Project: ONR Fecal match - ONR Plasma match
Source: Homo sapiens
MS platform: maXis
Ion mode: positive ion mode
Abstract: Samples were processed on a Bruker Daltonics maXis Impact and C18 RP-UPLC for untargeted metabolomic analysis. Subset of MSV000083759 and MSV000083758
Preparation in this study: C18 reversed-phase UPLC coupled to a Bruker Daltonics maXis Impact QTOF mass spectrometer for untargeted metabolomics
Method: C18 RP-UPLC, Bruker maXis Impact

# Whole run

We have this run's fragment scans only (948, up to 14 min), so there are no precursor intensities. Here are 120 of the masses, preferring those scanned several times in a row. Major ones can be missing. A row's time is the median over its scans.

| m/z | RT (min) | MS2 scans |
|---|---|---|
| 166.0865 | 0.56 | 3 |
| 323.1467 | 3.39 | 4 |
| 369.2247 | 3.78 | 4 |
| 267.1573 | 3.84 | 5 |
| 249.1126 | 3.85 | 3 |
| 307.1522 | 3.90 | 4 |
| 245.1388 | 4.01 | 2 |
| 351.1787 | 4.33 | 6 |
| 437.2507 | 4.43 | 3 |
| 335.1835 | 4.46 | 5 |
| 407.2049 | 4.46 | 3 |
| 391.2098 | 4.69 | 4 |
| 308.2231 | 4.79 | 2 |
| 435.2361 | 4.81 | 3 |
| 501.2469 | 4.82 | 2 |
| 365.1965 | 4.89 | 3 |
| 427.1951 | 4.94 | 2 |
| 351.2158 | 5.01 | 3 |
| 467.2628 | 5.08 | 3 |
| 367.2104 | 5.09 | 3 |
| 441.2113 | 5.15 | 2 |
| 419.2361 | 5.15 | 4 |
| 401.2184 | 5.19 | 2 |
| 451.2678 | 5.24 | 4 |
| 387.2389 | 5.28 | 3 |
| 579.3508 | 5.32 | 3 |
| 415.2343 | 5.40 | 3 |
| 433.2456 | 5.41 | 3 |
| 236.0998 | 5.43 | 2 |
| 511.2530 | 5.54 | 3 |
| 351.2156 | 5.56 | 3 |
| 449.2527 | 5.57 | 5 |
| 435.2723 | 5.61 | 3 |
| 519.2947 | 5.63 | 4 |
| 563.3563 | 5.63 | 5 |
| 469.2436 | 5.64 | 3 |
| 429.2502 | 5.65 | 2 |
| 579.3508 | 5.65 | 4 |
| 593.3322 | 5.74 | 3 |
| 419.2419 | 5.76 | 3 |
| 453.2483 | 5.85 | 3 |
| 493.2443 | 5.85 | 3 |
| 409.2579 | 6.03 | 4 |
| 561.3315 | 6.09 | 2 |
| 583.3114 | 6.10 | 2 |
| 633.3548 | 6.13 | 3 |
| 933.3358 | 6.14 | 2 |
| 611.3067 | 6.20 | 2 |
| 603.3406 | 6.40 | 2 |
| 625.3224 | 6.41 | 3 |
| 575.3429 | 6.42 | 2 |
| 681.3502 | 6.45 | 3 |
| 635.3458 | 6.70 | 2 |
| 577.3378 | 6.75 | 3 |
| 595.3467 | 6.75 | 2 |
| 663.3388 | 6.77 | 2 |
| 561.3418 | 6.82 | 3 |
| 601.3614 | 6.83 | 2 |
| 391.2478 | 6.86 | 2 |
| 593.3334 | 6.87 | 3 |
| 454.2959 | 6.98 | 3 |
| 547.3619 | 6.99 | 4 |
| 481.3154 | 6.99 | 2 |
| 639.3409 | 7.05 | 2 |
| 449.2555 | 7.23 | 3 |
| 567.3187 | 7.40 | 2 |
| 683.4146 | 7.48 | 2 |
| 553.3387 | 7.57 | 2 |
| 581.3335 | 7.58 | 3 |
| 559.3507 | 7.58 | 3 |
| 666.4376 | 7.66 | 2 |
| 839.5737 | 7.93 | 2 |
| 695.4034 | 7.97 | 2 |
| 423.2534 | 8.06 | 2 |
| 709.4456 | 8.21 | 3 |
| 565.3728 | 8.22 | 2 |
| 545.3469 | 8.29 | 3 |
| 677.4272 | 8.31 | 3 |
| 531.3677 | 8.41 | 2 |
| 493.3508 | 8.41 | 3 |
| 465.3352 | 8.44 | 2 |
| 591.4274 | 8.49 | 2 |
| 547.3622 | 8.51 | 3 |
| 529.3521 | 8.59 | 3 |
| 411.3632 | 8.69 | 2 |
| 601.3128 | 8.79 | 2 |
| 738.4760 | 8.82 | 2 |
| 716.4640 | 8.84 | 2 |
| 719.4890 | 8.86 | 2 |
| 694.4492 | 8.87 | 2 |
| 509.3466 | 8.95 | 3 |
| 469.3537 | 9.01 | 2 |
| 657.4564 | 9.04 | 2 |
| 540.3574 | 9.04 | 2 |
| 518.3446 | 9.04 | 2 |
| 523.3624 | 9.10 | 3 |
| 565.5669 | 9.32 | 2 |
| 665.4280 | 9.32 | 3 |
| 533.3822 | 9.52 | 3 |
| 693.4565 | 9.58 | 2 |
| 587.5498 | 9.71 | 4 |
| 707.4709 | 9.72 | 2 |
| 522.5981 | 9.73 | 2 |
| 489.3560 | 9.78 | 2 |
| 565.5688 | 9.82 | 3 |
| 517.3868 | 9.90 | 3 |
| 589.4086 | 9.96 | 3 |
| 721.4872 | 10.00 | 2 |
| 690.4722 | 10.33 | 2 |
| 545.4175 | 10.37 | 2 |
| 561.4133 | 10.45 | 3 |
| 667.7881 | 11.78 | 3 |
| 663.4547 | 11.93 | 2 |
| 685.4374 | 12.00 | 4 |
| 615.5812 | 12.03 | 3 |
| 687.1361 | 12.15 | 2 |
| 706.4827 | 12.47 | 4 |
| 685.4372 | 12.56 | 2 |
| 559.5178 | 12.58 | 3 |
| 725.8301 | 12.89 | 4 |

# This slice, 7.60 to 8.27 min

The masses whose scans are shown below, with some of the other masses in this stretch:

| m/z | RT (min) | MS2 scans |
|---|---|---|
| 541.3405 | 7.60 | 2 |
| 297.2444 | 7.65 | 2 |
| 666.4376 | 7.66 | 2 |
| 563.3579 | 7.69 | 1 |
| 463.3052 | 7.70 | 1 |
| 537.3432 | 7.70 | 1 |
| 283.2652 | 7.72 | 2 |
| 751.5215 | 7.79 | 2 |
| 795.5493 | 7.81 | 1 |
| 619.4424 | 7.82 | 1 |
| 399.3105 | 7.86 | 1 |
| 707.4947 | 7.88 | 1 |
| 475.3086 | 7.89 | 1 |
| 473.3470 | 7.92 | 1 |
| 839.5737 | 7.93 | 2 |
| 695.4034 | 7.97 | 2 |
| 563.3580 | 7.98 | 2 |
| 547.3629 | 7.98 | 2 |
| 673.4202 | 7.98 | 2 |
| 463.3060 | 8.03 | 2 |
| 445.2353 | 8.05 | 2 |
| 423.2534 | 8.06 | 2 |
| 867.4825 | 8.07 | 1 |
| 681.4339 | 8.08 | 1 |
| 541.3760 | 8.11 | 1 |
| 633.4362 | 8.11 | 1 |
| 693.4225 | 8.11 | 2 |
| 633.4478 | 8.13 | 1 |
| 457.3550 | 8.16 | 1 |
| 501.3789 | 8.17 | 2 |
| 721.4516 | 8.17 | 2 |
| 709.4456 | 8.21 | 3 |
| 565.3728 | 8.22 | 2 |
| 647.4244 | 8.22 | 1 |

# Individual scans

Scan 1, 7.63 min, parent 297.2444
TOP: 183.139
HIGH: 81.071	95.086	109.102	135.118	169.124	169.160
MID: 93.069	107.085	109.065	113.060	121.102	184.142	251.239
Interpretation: Best ion formula, uncertain: C18H33O3+.
Fragment ions:
81.071 = C6H9+
93.069 = C7H9+
95.086 = C7H11+
107.085 = C8H11+
109.065 = C7H9O+
109.102 = C8H13+
113.060 = C6H9O2+
121.102 = C9H13+
135.118 = C10H15+
169.124 = C10H17O2+
169.160 = C11H21O+
183.139 = C11H19O2+
251.239 = C17H31O+

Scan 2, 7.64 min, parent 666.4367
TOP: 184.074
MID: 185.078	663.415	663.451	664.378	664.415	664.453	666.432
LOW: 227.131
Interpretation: A weak lead: PC 25:1;O2, C33H64NO10P, [M+H]+.
Fragment ions:
184.074 = C5H15NO4P+
666.432 = C33H65NO10P+ precursor

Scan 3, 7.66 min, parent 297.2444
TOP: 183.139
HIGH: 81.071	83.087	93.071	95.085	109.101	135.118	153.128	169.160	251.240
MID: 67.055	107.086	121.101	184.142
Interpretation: Composition C18H33O3+; not identified further.
Fragment ions:
67.055 = C5H7+
81.071 = C6H9+
83.087 = C6H11+
93.071 = C7H9+
107.086 = C8H11+
109.101 = C8H13+
121.101 = C9H13+
135.118 = C10H15+
153.128 = C10H17O+
169.160 = C11H21O+
183.139 = C11H19O2+
251.240 = C17H31O+

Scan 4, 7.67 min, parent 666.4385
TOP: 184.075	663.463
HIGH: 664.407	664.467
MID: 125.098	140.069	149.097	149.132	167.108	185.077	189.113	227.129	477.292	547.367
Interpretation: Best ion formula, uncertain: C33H65NO10P+. This scan alone may not settle the call.

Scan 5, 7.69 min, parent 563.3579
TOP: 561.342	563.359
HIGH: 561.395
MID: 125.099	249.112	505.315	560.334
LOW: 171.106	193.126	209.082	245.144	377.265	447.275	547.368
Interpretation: Best ion formula, uncertain: C30H52NaO8+. This scan alone may not settle the call.

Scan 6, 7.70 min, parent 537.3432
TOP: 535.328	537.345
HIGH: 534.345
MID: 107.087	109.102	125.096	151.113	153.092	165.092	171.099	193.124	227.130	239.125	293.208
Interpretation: Best ion formula, uncertain: C30H49O8+.

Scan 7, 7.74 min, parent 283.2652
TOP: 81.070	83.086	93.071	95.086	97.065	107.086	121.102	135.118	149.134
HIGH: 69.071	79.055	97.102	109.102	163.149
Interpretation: Composition C18H35O2+; not identified further. Likely class: Fatty Acyls.
Fragment ions:
69.071 = C5H9+
79.055 = C6H7+
81.070 = C6H9+
83.086 = C6H11+
93.071 = C7H9+
95.086 = C7H11+
97.065 = C6H9O+
97.102 = C7H13+
107.086 = C8H11+
109.102 = C8H13+
121.102 = C9H13+
135.118 = C10H15+
149.134 = C11H17+

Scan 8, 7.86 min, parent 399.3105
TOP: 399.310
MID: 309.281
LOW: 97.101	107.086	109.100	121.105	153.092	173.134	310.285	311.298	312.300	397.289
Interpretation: Formula candidates: C23H43O5+, score 0.69. Top candidate: [M+H]+ of C23H42O5. If C23H43O5+: peaks explained: 311.298 C20H39O2+, 309.281 C20H37O2+, 173.134 C13H17+, 153.092 C9H13O2+, 109.100 C8H13+, 107.086 C8H11+, 97.101 C7H13+. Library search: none.

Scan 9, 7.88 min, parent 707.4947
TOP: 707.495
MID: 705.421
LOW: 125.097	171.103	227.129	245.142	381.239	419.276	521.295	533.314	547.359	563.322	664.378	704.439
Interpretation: No formula scored well. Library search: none.

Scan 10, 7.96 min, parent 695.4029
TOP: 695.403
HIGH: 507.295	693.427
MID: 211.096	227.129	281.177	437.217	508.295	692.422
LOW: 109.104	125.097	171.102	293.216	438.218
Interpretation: No formula scored well. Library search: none.

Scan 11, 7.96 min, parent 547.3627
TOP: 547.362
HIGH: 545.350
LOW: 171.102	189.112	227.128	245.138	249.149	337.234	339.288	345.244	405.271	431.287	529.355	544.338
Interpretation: Formula candidates: C27H51N2O9+, score 0.10. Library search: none.

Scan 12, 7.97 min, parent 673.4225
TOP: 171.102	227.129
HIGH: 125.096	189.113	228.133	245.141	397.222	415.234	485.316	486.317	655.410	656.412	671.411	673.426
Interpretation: Precursor loses H2O to 655.410. No formula scored well. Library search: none.

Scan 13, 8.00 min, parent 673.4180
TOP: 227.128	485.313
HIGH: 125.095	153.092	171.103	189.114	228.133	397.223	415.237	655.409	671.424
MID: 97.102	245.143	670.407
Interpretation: Precursor loses H2O to 655.409. By mass alone: 97.102 C7H13+. Formula candidates: C36H57N4O8+, score 0.09. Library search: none.

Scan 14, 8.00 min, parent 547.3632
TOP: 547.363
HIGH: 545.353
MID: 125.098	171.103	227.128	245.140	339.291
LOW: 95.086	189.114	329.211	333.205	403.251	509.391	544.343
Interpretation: Formula candidates: C32H51O7+, score 0.88. If C32H51O7+: fragments: 403.251 C24H35O5+, 339.291 C21H39O3+, 333.205 C20H29O4+, 329.211 C21H29O3+, 245.140 C12H21O5+, 227.128 C12H19O4+, 189.114 C9H17O4+, 171.103 C9H15O3+, 95.086 C7H11+. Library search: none.

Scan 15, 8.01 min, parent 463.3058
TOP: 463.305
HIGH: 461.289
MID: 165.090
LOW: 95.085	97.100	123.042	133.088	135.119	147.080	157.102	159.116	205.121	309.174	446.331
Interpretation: By mass alone: 157.102 C12H13+, 97.100 C7H13+. No formula scored well. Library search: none.

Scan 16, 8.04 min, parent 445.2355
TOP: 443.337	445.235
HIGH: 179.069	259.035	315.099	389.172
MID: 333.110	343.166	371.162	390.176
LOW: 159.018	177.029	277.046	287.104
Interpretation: Best ion formula, uncertain: C20H39NaO7P+.

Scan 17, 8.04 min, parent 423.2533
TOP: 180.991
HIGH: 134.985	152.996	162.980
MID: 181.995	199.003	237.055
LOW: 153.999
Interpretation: Tentatively dibutyl 2-dibutoxyphosphorylbutanedioate, CCCCOC(=O)CC(C(=O)OCCCC)P(=O)(OCCCC)OCCCC (C20H39O7P, [M+H]+). This scan alone may not settle the call.
Fragment ions:
134.985 = C3H4O4P+
152.996 = C3H6O5P+
162.980 = C4H4O5P+
180.991 = C4H6O6P+
237.055 = C8H14O6P+
Possible structures for C20H39O7P [M+H]+ (probability):
0.55 dibutyl 2-dibutoxyphosphorylbutanedioate, CCCCOC(=O)CC(C(=O)OCCCC)P(=O)(OCCCC)OCCCC
0.45 not listed

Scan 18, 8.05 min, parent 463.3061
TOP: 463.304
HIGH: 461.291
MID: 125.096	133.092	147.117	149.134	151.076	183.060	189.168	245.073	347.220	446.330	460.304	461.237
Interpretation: By mass alone: 147.117 C11H15+. No formula scored well. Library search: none.

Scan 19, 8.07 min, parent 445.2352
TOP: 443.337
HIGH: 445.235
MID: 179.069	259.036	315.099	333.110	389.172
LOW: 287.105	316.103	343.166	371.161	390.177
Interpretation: Appears at about the same time as scan 17, and together they fit one molecule, C20H39O7P, as [M+H]+ there and [M+Na]+ here. That would make the ion C20H39NaO7P+.

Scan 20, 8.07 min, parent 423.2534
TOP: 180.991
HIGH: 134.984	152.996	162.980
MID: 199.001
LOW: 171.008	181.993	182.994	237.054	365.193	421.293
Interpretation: Tentatively dibutyl 2-dibutoxyphosphorylbutanedioate, CCCCOC(=O)CC(C(=O)OCCCC)P(=O)(OCCCC)OCCCC (C20H39O7P, [M+H]+). This scan alone may not settle the call.
Fragment ions:
134.984 = C3H4O4P+
152.996 = C3H6O5P+
162.980 = C4H4O5P+
180.991 = C4H6O6P+
199.001 = C4H8O7P+
Possible structures for C20H39O7P [M+H]+ (probability):
0.55 dibutyl 2-dibutoxyphosphorylbutanedioate, CCCCOC(=O)CC(C(=O)OCCCC)P(=O)(OCCCC)OCCCC
0.45 not listed

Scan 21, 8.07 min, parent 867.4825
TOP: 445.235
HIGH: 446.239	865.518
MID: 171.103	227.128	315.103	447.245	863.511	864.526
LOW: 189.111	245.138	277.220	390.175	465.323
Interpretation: Elutes with scan 17, and together they fit one molecule, C20H39O7P, as [M+H]+ there and [2M+Na]+ here. Tentatively dibutyl 2-dibutoxyphosphorylbutanedioate, CCCCOC(=O)CC(C(=O)OCCCC)P(=O)(OCCCC)OCCCC (C20H39O7P, [2M+Na]+). Another ion of the same compound would help confirm this.
Fragment ions:
171.103 = C9H15O3+
227.128 = C12H19O4+

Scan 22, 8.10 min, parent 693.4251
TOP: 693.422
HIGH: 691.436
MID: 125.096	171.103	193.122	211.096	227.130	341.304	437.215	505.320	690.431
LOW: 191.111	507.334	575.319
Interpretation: No formula scored well. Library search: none.

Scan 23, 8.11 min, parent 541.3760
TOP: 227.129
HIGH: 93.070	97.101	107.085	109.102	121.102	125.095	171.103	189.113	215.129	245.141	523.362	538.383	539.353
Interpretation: By mass alone: 121.102 C9H13+, 109.102 C8H13+, 97.101 C7H13+, 93.070 C7H9+. Formula candidates: C28H54NaO8+, score 0.14. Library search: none.

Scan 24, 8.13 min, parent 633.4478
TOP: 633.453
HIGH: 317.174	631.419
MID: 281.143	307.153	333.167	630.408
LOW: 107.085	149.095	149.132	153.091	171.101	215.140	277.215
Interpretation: No formula scored well. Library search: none.

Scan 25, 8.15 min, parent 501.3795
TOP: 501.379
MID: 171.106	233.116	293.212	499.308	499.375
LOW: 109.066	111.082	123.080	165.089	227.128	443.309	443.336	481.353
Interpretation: By mass alone: 111.082 C7H11O+. No formula scored well. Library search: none.

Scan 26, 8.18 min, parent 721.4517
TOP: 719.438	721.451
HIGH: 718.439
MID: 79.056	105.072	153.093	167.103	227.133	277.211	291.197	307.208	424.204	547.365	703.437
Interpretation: By mass alone: 153.093 C9H13O2+, 79.056 C6H7+. No formula scored well. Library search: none.

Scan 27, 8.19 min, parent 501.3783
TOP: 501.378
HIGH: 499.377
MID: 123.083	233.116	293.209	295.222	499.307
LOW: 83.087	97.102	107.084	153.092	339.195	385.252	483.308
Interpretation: By mass alone: 97.102 C7H13+, 83.087 C6H11+. No formula scored well. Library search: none.

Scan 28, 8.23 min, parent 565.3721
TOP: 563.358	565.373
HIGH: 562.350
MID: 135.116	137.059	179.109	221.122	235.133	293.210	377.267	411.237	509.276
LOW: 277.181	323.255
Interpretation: No formula scored well. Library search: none.

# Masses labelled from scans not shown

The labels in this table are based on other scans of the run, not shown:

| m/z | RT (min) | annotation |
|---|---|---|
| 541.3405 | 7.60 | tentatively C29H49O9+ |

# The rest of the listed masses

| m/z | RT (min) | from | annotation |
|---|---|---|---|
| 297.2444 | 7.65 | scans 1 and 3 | tentatively C18H33O3+ |
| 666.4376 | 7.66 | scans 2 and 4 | tentatively PC 25:1;O2, C33H64NO10P [M+H]+ |
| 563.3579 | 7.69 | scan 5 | tentatively C30H52NaO8+ |
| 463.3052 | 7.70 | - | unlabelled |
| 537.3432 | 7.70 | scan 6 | tentatively C30H49O8+ |
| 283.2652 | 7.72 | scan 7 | C18H35O2+ |
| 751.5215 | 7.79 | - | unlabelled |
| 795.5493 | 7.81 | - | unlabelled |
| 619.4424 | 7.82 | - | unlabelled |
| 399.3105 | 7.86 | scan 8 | unlabelled |
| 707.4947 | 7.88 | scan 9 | unlabelled |
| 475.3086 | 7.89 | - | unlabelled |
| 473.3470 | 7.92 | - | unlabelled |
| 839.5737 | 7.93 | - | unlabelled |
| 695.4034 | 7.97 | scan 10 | unlabelled |
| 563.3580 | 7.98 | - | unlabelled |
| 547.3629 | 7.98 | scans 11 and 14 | unlabelled |
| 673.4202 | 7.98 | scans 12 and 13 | unlabelled |
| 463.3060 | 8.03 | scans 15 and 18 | unlabelled |
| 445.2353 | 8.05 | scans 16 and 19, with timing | probably [M+Na]+ of the molecule that gives 423.2534 (tentatively dibutyl 2-dibutoxyphosphorylbutanedioate), usually a lab contaminant |
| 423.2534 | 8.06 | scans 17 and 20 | tentatively dibutyl 2-dibutoxyphosphorylbutanedioate, C20H39O7P [M+H]+, usually a lab contaminant |
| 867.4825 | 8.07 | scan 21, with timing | probably [2M+Na]+ of the molecule that gives 423.2534 (tentatively dibutyl 2-dibutoxyphosphorylbutanedioate), usually a lab contaminant |
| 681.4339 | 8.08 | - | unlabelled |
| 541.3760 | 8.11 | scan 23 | unlabelled |
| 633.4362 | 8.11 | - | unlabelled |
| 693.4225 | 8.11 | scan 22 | unlabelled |
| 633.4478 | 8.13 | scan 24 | unlabelled |
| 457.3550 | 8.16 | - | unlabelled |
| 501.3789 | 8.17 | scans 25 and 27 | unlabelled |
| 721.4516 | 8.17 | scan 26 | unlabelled |
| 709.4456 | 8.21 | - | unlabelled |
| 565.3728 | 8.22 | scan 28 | unlabelled |
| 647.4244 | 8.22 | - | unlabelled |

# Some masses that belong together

- At 8.06 min, 3 masses probably come from one molecule, tentatively dibutyl 2-dibutoxyphosphorylbutanedioate (C20H39O7P), usually a lab contaminant: 423.2534 [M+H]+, 445.2353 [M+Na]+ and 867.4825 [2M+Na]+.